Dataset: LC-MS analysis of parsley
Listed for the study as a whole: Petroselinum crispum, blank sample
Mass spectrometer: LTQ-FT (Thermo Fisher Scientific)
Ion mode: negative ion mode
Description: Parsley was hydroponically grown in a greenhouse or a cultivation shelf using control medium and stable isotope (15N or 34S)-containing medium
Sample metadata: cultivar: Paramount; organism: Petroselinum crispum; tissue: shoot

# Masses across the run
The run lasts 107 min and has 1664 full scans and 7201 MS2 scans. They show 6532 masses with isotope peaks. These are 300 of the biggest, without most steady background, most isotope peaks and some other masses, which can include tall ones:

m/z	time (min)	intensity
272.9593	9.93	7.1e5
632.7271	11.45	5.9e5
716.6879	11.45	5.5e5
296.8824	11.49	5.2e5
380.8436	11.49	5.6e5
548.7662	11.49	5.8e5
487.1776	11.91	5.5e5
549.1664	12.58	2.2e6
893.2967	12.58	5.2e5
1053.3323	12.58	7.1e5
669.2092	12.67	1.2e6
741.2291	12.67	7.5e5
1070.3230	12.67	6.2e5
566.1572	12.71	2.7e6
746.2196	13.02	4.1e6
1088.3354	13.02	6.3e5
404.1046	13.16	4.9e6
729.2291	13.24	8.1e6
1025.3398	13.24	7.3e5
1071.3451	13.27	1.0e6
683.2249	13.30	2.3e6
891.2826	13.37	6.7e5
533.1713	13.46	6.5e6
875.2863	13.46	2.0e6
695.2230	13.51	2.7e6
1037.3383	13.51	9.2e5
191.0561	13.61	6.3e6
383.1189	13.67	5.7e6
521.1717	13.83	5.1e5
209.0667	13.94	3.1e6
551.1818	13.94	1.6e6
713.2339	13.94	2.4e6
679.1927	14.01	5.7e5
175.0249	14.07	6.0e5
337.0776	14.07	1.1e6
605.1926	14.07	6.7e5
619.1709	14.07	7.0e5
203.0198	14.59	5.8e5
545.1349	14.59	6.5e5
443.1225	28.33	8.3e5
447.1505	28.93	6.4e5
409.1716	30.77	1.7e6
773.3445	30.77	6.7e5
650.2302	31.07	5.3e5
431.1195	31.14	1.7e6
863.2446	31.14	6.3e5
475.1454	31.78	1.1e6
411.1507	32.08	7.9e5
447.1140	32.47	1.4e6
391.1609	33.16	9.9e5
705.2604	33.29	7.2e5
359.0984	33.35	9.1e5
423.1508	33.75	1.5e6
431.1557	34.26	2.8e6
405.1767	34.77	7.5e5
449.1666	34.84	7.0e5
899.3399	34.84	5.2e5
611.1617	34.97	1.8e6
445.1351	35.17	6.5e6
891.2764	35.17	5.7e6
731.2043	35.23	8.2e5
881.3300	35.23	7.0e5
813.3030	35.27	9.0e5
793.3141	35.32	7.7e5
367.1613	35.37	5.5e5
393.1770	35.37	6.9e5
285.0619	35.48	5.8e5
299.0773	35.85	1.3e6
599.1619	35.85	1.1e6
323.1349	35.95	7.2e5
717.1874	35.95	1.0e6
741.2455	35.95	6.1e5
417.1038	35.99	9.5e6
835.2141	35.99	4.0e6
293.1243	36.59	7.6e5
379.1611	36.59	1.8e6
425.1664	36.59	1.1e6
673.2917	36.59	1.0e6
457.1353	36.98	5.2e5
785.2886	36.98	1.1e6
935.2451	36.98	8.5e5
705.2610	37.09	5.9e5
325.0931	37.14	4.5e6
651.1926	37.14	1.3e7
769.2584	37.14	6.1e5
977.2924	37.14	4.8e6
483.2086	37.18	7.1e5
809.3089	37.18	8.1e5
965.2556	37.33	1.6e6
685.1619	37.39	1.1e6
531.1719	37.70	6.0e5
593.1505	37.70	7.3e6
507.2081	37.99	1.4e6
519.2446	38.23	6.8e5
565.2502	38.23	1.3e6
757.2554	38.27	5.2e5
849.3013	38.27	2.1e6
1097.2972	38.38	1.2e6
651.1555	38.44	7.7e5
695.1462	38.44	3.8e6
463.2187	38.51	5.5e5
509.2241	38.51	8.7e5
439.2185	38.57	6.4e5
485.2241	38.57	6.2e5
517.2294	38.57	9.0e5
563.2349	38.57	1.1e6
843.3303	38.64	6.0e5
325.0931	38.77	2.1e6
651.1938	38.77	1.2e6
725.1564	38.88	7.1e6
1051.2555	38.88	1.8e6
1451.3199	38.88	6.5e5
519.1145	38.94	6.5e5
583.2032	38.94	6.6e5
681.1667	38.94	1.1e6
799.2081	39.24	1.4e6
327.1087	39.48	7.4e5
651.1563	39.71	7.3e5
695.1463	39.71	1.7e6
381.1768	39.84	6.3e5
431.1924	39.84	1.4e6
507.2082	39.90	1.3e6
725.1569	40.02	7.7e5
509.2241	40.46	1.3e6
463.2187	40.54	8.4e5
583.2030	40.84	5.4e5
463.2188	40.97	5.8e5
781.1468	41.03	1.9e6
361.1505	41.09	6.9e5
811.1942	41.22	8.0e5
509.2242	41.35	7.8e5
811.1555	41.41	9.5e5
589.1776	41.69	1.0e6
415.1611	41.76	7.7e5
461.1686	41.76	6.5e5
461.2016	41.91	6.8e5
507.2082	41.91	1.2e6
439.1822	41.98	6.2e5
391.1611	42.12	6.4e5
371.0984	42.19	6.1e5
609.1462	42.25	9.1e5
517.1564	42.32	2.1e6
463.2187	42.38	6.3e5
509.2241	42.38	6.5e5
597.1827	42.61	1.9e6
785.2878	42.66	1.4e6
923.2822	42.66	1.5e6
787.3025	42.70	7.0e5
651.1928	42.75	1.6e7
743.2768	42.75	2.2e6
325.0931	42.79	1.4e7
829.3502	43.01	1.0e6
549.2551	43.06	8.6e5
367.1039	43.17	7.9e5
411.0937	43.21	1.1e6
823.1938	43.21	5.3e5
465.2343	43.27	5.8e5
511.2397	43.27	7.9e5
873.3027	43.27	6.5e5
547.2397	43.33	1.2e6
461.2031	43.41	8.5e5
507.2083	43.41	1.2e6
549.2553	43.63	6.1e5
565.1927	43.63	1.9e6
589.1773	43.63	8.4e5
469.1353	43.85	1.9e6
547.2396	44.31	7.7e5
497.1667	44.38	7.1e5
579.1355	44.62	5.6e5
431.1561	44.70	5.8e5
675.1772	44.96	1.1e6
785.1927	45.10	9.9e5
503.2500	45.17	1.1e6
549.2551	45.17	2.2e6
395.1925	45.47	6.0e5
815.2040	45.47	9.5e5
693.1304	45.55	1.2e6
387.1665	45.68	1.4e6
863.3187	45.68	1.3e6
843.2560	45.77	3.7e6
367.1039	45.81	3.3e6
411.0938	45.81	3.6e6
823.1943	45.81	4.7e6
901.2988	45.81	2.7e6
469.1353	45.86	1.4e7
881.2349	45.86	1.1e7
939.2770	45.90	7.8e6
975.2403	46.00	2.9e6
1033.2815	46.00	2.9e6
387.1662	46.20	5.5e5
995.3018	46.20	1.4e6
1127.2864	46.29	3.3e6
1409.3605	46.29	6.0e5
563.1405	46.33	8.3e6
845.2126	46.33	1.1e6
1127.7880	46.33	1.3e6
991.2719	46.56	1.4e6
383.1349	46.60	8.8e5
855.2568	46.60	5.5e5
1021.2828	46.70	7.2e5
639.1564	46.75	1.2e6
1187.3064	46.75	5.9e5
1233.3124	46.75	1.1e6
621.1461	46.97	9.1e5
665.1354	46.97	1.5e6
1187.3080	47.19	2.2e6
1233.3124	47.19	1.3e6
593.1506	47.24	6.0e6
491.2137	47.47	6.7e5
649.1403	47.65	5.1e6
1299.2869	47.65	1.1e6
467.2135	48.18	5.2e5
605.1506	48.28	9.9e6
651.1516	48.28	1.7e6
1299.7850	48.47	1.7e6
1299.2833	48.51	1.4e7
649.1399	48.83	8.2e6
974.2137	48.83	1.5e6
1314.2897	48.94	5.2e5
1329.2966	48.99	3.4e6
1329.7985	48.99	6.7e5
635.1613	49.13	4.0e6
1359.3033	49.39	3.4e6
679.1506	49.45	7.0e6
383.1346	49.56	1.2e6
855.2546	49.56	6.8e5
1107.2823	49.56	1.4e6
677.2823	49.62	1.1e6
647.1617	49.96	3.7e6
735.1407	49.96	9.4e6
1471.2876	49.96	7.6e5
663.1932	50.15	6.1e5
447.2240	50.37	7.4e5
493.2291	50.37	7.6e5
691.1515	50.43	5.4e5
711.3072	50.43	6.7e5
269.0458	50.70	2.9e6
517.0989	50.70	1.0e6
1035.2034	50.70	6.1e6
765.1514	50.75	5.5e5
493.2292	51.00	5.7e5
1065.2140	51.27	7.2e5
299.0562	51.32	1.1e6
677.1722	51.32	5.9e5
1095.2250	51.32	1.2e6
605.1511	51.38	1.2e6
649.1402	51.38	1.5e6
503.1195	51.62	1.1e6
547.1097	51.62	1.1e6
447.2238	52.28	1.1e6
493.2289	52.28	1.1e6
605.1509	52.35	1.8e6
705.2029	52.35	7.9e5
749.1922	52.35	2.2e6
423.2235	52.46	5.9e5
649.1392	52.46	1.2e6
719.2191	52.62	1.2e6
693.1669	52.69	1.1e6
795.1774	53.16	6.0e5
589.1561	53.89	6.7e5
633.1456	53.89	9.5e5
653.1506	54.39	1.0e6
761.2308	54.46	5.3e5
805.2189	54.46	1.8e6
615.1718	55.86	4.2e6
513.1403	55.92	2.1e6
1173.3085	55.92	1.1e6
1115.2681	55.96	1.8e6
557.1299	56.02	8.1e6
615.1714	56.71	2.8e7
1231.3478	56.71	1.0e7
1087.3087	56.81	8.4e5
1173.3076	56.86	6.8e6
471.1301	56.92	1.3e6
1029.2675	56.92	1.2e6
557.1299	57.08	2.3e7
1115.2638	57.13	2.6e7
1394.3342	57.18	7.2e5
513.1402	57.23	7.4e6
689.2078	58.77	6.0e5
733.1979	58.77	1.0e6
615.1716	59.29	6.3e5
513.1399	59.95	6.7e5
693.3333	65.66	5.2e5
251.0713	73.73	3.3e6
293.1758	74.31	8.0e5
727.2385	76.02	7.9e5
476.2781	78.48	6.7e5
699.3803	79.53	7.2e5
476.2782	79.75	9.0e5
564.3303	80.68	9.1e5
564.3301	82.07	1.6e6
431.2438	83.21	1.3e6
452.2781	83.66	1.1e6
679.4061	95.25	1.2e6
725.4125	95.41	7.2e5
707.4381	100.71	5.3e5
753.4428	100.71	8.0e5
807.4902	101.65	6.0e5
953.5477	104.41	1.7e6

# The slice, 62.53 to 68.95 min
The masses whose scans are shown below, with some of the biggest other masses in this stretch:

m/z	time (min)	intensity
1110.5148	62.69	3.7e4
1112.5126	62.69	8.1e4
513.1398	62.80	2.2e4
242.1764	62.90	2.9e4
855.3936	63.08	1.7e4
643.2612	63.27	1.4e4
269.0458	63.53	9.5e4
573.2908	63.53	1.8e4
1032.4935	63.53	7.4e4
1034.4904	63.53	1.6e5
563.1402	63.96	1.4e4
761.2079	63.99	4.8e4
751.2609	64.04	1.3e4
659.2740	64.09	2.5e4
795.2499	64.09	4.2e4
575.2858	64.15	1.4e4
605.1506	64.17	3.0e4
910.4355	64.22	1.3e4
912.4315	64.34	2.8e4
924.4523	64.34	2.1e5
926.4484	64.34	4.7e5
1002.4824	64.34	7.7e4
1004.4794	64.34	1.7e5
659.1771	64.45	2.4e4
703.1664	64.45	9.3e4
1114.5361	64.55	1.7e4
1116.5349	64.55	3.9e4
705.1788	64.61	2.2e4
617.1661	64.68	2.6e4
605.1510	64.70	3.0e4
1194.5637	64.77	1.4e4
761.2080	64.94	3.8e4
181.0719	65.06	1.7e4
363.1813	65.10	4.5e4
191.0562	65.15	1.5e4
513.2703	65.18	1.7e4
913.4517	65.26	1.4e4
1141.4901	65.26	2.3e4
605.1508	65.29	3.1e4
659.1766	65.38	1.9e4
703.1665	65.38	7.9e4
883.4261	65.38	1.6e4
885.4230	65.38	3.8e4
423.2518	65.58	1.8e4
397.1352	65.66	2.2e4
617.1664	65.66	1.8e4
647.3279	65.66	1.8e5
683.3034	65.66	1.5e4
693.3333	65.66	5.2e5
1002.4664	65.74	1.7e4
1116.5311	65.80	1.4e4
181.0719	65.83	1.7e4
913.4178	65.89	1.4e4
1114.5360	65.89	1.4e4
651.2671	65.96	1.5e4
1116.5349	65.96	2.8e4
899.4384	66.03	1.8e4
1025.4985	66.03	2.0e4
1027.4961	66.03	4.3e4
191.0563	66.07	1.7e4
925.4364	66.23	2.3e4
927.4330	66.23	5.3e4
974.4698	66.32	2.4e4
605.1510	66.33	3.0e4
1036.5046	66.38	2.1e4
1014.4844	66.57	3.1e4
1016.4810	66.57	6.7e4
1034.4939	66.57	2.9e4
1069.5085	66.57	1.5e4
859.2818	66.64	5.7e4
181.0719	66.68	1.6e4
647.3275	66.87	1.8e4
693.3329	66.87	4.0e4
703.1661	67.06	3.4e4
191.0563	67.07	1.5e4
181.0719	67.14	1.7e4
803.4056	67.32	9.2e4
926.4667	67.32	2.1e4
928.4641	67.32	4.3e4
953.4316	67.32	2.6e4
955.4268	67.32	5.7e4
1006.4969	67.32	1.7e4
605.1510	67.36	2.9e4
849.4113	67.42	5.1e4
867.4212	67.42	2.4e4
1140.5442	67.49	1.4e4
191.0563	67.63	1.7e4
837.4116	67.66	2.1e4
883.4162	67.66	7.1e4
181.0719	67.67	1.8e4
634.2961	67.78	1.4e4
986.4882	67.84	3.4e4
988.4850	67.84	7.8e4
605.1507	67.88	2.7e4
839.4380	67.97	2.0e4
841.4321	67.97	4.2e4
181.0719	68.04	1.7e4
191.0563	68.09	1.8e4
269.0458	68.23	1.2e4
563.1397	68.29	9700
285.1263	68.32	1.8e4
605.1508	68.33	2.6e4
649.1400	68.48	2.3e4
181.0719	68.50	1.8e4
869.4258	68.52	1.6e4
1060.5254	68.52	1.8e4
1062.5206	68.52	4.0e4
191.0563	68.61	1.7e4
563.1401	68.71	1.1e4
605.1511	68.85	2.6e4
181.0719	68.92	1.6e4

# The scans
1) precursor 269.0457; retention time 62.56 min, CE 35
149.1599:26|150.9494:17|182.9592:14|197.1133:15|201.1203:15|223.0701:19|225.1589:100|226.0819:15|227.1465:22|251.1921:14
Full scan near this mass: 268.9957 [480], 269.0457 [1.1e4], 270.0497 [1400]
Tentative composition C15H9O5-. This scan alone may not settle the call. Some main peaks are unassigned, so the spectrum may be mixed.

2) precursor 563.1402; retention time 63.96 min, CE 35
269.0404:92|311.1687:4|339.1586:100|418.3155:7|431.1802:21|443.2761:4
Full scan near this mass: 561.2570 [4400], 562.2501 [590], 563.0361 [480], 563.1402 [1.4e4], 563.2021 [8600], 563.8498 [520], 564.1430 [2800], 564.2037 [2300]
Tentative composition C26H27O14-.

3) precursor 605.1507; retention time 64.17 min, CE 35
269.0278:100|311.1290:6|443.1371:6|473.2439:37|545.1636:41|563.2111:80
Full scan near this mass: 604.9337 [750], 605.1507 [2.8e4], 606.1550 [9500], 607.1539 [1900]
Tentative composition C28H29O15-. This scan alone may not settle the call.

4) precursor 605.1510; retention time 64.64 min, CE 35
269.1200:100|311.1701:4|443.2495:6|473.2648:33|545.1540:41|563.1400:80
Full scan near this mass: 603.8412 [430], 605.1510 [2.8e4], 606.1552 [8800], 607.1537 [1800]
Tentative composition C28H29O15-. This scan alone may not settle the call.

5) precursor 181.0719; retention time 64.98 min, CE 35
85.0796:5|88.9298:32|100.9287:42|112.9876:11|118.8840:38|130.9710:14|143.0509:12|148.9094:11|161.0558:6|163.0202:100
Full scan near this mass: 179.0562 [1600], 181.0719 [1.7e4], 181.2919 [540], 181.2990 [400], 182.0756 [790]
Tentative composition C6H13O6-. Some main peaks are unassigned, so the spectrum may be mixed.

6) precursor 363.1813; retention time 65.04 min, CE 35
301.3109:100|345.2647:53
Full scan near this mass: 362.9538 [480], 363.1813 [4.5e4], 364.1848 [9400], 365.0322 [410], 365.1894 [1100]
Tentative composition C20H27O6-. Some main peaks are unassigned, so the spectrum may be mixed.

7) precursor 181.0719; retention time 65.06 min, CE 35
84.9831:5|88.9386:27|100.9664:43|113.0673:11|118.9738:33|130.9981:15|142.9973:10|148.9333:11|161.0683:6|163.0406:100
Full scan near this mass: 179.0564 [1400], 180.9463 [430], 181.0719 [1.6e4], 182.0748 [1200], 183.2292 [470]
Tentative composition C6H13O6-. This scan alone may not settle the call. Some main peaks are unassigned, so the spectrum may be mixed.

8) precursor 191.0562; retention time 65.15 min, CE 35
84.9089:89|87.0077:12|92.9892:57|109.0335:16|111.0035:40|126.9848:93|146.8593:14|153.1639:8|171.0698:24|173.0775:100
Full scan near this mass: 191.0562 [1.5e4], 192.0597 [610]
Tentative composition C7H11O6-. This scan alone may not settle the call. Some main peaks are unassigned, so the spectrum may be mixed.

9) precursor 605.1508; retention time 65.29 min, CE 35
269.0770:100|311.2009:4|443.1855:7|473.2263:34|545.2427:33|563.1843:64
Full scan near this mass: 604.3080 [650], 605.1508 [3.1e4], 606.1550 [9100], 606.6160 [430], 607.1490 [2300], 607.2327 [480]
Tentative composition C28H29O15-. Some main peaks are unassigned, so the spectrum may be mixed.

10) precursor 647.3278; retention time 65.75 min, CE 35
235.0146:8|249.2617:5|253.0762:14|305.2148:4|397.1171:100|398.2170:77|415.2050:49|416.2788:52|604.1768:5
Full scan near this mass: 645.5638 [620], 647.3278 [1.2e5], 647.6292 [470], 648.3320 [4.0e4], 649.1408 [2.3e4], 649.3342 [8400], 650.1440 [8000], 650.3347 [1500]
Level 4: C31H43F3N8O4 | [M-H]-.

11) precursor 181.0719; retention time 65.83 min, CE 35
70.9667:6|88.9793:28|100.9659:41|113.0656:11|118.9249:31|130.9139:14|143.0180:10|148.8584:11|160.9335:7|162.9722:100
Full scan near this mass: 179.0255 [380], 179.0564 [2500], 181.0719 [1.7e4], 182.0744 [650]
Tentative composition C6H13O6-. This scan alone may not settle the call. Some main peaks are unassigned, so the spectrum may be mixed.

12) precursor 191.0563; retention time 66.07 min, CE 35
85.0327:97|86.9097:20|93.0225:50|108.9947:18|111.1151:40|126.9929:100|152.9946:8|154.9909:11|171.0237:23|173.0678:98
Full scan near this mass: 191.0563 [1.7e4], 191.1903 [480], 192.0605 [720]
Tentative composition C7H11O6-. Some main peaks are unassigned, so the spectrum may be mixed.

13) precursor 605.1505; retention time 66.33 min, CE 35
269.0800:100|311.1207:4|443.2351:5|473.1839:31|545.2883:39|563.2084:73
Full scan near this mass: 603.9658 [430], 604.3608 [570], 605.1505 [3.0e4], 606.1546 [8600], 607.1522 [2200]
Tentative composition C28H29O15-. This scan alone may not settle the call.

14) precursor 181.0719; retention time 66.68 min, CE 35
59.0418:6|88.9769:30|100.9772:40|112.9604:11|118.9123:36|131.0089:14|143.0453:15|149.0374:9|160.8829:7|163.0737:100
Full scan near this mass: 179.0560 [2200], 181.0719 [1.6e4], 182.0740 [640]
Tentative composition C6H13O6-. This scan alone may not settle the call. Some main peaks are unassigned, so the spectrum may be mixed.

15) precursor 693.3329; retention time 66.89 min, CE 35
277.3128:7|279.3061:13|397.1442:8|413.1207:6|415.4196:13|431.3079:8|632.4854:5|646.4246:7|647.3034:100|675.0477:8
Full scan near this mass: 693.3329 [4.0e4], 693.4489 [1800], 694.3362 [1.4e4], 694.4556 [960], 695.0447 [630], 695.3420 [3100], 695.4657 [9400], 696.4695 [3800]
Tentative composition C32H53O16-. This scan alone may not settle the call. Some main peaks are unassigned, so the spectrum may be mixed.

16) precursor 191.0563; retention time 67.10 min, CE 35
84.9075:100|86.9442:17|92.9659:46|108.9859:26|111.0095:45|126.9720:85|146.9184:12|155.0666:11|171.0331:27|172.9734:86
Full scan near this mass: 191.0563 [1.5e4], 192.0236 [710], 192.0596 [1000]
Tentative composition C7H11O6-. Some main peaks are unassigned, so the spectrum may be mixed.

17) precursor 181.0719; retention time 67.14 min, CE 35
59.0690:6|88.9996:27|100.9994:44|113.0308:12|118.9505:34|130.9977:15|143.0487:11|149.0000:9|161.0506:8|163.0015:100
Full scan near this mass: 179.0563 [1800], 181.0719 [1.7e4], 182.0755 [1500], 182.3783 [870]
Tentative composition C6H13O6-. This scan alone may not settle the call. Some main peaks are unassigned, so the spectrum may be mixed.

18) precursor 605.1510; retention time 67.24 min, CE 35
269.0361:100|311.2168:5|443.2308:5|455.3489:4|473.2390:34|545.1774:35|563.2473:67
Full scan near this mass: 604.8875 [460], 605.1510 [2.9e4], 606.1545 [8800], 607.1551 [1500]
The ion is C28H29O15-. This scan alone may not settle the call. Some main peaks are unassigned, so the spectrum may be mixed.

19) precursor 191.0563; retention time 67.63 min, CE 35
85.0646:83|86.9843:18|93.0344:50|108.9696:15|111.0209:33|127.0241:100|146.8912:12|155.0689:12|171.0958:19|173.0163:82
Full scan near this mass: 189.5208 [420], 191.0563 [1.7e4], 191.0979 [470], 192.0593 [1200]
The ion is C7H11O6-.

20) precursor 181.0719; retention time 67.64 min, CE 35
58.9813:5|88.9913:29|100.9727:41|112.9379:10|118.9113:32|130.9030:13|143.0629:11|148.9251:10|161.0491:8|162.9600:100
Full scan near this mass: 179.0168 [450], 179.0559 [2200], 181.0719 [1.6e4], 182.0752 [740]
Tentative composition C6H13O6-. Some main peaks are unassigned, so the spectrum may be mixed.

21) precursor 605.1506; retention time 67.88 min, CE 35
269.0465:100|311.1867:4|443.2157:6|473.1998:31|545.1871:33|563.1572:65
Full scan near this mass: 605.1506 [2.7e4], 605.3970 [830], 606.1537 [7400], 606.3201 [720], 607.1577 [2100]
Tentative composition C28H29O15-. Some main peaks are unassigned, so the spectrum may be mixed.

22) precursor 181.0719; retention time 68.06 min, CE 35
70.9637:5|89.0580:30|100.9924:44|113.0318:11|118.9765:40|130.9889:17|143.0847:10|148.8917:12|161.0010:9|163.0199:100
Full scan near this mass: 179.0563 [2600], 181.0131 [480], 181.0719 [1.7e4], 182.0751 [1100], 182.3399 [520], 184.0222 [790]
Tentative composition C6H13O6-. Some main peaks are unassigned, so the spectrum may be mixed.

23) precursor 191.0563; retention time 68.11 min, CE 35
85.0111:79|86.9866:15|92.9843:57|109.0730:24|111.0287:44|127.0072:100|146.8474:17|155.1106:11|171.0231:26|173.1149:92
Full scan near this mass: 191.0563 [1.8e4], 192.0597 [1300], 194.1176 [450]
Tentative composition C7H11O6-. This scan alone may not settle the call. Some main peaks are unassigned, so the spectrum may be mixed.

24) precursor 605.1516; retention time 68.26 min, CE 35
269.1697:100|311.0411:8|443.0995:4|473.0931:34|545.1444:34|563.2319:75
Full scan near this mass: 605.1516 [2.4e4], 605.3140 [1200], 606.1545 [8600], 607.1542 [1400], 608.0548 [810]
Tentative composition C28H29O15-. This scan alone may not settle the call. Some main peaks are unassigned, so the spectrum may be mixed.

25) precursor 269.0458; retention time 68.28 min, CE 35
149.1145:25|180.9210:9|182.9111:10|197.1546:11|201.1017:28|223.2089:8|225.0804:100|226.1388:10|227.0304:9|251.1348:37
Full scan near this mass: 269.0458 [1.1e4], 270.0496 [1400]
Tentative composition C15H9O5-. Possibly formed in the source. Some main peaks are unassigned, so the spectrum may be mixed.

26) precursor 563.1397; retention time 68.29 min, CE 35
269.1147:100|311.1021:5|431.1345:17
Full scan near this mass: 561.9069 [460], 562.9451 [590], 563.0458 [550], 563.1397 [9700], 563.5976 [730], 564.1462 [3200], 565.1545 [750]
The ion is C26H27O14-. This scan alone may not settle the call. Some main peaks are unassigned, so the spectrum may be mixed.

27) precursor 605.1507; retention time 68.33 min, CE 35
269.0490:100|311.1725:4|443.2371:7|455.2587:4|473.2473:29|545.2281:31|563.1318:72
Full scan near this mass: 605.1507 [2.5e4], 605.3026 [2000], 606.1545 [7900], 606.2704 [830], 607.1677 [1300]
Tentative composition C28H29O15-. Some main peaks are unassigned, so the spectrum may be mixed.

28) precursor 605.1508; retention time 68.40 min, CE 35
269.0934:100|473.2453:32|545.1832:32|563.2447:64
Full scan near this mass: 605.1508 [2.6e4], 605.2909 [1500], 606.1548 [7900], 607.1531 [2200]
Tentative composition C28H29O15-. This scan alone may not settle the call. Some main peaks are unassigned, so the spectrum may be mixed.

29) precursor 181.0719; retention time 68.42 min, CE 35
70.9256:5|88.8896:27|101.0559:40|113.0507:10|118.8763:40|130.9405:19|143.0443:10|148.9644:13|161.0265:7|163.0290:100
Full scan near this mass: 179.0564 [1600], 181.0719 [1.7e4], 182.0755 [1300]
The ion is C6H13O6-. This scan alone may not settle the call. Some main peaks are unassigned, so the spectrum may be mixed.

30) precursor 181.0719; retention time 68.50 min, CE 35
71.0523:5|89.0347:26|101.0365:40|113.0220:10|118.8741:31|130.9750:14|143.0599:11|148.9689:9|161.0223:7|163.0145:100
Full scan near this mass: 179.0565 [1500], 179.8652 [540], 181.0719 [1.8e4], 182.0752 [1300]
Tentative composition C6H13O6-. This scan alone may not settle the call. Some main peaks are unassigned, so the spectrum may be mixed.

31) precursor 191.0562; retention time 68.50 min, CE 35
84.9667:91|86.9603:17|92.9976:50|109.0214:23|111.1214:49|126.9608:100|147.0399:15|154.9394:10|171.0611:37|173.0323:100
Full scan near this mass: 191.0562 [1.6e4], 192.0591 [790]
Tentative composition C7H11O6-. This scan alone may not settle the call. Some main peaks are unassigned, so the spectrum may be mixed.

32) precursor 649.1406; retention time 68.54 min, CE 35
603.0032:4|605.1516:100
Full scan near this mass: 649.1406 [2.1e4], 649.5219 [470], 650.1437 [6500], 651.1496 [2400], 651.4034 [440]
Mass differences fit CO2 to 605.1516. Ranked ion formulas (unconfirmed): C29H29O17-, score 0.72. Top candidate: [M-H]- of C29H30O17.

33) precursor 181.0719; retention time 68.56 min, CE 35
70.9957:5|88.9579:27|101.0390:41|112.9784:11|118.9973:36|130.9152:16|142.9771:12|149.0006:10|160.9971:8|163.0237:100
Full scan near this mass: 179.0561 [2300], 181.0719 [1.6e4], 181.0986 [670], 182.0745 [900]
Tentative composition C6H13O6-. Some main peaks are unassigned, so the spectrum may be mixed.

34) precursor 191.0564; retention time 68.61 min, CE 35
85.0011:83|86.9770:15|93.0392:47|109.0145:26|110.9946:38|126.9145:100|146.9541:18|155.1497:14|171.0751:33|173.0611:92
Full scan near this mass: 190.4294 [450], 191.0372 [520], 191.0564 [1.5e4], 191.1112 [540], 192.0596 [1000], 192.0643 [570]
Tentative composition C7H11O6-. This scan alone may not settle the call. Some main peaks are unassigned, so the spectrum may be mixed.

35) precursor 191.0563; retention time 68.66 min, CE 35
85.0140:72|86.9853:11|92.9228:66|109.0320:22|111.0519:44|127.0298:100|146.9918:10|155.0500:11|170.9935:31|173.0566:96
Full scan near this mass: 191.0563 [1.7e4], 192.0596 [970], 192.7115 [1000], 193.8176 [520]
Tentative composition C7H11O6-. This scan alone may not settle the call. Some main peaks are unassigned, so the spectrum may be mixed.

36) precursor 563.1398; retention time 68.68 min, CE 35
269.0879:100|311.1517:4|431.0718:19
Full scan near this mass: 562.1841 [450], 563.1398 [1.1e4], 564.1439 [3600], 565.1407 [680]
Tentative composition C26H27O14-. (p = 0.63).
Annotated peaks: m/z 269.0879 C9H17O9-
Possible structures for C25H26O12 [M+HCOO]- (probability): 6'-Malonyl-3-Glu Medicarpin (NMR), COc1ccc2c(c1)OC1c3ccc(OC4OC(COC(=O)CC(=O)O)C(O)C(O)C4O)cc3OCC21 44%; none of these 56%

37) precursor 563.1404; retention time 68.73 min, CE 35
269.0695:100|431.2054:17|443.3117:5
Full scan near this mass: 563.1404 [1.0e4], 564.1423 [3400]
The ion is C26H27O14-. This scan alone may not settle the call. Some main peaks are unassigned, so the spectrum may be mixed.

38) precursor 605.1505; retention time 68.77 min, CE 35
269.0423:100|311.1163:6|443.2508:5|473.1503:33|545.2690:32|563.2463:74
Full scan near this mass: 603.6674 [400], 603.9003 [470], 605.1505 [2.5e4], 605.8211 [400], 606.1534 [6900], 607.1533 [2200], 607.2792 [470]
Tentative composition C28H29O15-. This scan alone may not settle the call. Some main peaks are unassigned, so the spectrum may be mixed.

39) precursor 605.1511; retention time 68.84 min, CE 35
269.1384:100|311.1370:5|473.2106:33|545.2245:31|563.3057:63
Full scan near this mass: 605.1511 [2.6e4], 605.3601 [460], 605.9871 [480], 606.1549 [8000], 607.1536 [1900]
Tentative composition C28H29O15-. This scan alone may not settle the call. Some main peaks are unassigned, so the spectrum may be mixed.

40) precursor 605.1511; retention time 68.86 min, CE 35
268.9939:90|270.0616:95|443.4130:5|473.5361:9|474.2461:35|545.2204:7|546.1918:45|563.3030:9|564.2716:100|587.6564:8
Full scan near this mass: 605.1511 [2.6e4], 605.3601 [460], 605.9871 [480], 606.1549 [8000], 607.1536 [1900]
Tentative composition C28H29O15-. This scan alone may not settle the call.

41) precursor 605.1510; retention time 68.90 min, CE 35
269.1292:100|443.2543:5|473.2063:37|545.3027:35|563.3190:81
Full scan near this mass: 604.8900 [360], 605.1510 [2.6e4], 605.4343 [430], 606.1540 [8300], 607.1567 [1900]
Tentative composition C28H29O15-. This scan alone may not settle the call. Some main peaks are unassigned, so the spectrum may be mixed.

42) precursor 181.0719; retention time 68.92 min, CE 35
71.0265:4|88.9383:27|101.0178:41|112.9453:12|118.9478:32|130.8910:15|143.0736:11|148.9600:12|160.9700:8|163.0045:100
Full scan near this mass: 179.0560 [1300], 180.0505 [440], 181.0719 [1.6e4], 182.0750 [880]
Tentative composition C6H13O6-. This scan alone may not settle the call. Some main peaks are unassigned, so the spectrum may be mixed.

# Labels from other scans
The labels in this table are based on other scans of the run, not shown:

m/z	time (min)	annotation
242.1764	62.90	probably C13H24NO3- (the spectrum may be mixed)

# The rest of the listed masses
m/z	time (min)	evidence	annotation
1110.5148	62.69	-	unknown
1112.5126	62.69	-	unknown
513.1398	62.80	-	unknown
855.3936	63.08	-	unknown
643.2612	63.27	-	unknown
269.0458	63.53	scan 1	tentatively C15H9O5- (the spectrum may be mixed)
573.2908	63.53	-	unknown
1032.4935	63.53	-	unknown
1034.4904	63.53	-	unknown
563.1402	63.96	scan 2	tentatively C26H27O14-
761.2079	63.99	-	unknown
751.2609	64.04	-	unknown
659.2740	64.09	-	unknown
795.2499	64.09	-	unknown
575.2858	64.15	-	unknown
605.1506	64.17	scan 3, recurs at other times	tentatively C28H29O15- (perhaps background, or a peak's tail)
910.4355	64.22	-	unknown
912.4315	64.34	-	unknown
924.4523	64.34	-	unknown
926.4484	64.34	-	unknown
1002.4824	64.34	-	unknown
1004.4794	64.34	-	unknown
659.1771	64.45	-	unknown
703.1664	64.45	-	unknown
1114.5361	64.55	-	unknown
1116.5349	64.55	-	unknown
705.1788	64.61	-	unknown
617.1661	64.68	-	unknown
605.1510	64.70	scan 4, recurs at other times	tentatively C28H29O15- (perhaps background, or a peak's tail)
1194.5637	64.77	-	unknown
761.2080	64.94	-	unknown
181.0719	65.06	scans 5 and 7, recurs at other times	tentatively C6H13O6- (the spectrum may be mixed) (perhaps background, or a peak's tail)
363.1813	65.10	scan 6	tentatively C20H27O6- (the spectrum may be mixed)
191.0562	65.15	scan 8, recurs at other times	tentatively C7H11O6- (the spectrum may be mixed) (perhaps background, or a peak's tail)
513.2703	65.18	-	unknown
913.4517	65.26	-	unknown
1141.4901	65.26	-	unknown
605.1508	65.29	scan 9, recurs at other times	tentatively C28H29O15- (the spectrum may be mixed) (perhaps background, or a peak's tail)
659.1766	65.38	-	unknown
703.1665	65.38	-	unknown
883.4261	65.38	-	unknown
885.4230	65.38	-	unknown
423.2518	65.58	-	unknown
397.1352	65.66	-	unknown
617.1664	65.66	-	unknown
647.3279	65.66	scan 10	probably C31H43F3N8O4 [M-H]-
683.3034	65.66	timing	probably [M+Cl]- of the molecule that gives 647.3279 (C31H43F3N8O4)
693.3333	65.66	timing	probably [M+HCOO]- of the molecule that gives 647.3279 (C31H43F3N8O4)
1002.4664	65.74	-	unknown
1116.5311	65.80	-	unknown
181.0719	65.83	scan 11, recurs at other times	tentatively C6H13O6- (the spectrum may be mixed) (perhaps background, or a peak's tail)
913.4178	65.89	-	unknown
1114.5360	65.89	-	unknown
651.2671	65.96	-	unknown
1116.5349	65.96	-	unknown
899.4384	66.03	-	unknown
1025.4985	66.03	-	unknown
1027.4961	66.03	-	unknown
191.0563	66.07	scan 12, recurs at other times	tentatively C7H11O6- (the spectrum may be mixed) (perhaps background, or a peak's tail)
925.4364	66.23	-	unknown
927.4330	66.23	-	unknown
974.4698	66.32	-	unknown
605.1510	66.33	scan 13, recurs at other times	tentatively C28H29O15- (perhaps background, or a peak's tail)
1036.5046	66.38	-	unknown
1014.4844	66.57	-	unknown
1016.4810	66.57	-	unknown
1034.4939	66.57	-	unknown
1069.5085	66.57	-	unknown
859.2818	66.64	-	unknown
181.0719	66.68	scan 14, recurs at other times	tentatively C6H13O6- (the spectrum may be mixed) (perhaps background, or a peak's tail)
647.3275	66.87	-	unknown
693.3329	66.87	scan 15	tentatively C32H53O16- (the spectrum may be mixed)
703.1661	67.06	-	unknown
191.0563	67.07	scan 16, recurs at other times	tentatively C7H11O6- (the spectrum may be mixed) (perhaps background, or a peak's tail)
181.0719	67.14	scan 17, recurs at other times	tentatively C6H13O6- (the spectrum may be mixed) (perhaps background, or a peak's tail)
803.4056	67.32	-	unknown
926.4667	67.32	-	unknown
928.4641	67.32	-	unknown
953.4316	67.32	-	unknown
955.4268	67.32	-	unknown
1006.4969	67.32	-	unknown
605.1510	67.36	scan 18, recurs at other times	probably C28H29O15- (the spectrum may be mixed) (perhaps background, or a peak's tail)
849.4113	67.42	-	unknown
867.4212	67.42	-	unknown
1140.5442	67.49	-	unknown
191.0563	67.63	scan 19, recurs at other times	probably C7H11O6- (perhaps background, or a peak's tail)
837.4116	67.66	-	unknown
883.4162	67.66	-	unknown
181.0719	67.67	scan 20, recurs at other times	tentatively C6H13O6- (the spectrum may be mixed) (perhaps background, or a peak's tail)
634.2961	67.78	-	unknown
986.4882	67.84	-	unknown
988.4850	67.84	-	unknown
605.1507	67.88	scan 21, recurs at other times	tentatively C28H29O15- (the spectrum may be mixed) (perhaps background, or a peak's tail)
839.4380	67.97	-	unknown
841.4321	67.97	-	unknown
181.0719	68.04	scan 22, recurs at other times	tentatively C6H13O6- (the spectrum may be mixed) (perhaps background, or a peak's tail)
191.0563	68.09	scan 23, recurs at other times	tentatively C7H11O6- (the spectrum may be mixed) (perhaps background, or a peak's tail)
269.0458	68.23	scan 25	tentatively C15H9O5- (the spectrum may be mixed)
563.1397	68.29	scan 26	probably C26H27O14- (the spectrum may be mixed)
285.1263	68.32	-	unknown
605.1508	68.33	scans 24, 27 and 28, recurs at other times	tentatively C28H29O15- (the spectrum may be mixed) (perhaps background, or a peak's tail)
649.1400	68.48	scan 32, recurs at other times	unknown (perhaps background, or a peak's tail)
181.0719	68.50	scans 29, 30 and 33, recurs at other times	probably C6H13O6- (the spectrum may be mixed) (perhaps background, or a peak's tail)
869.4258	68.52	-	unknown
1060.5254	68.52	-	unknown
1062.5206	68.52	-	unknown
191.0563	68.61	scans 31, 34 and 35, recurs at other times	tentatively C7H11O6- (the spectrum may be mixed) (perhaps background, or a peak's tail)
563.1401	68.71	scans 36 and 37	tentatively C26H27O14-
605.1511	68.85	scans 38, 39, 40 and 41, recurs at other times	tentatively C28H29O15- (the spectrum may be mixed) (perhaps background, or a peak's tail)
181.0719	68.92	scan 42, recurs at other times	tentatively C6H13O6- (the spectrum may be mixed) (perhaps background, or a peak's tail)

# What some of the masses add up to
- At 65.66 min, 3 masses probably come from one molecule, C31H43F3N8O4: 647.3279 [M-H]-, 693.3333 [M+HCOO]- and 683.3034 [M+Cl]-.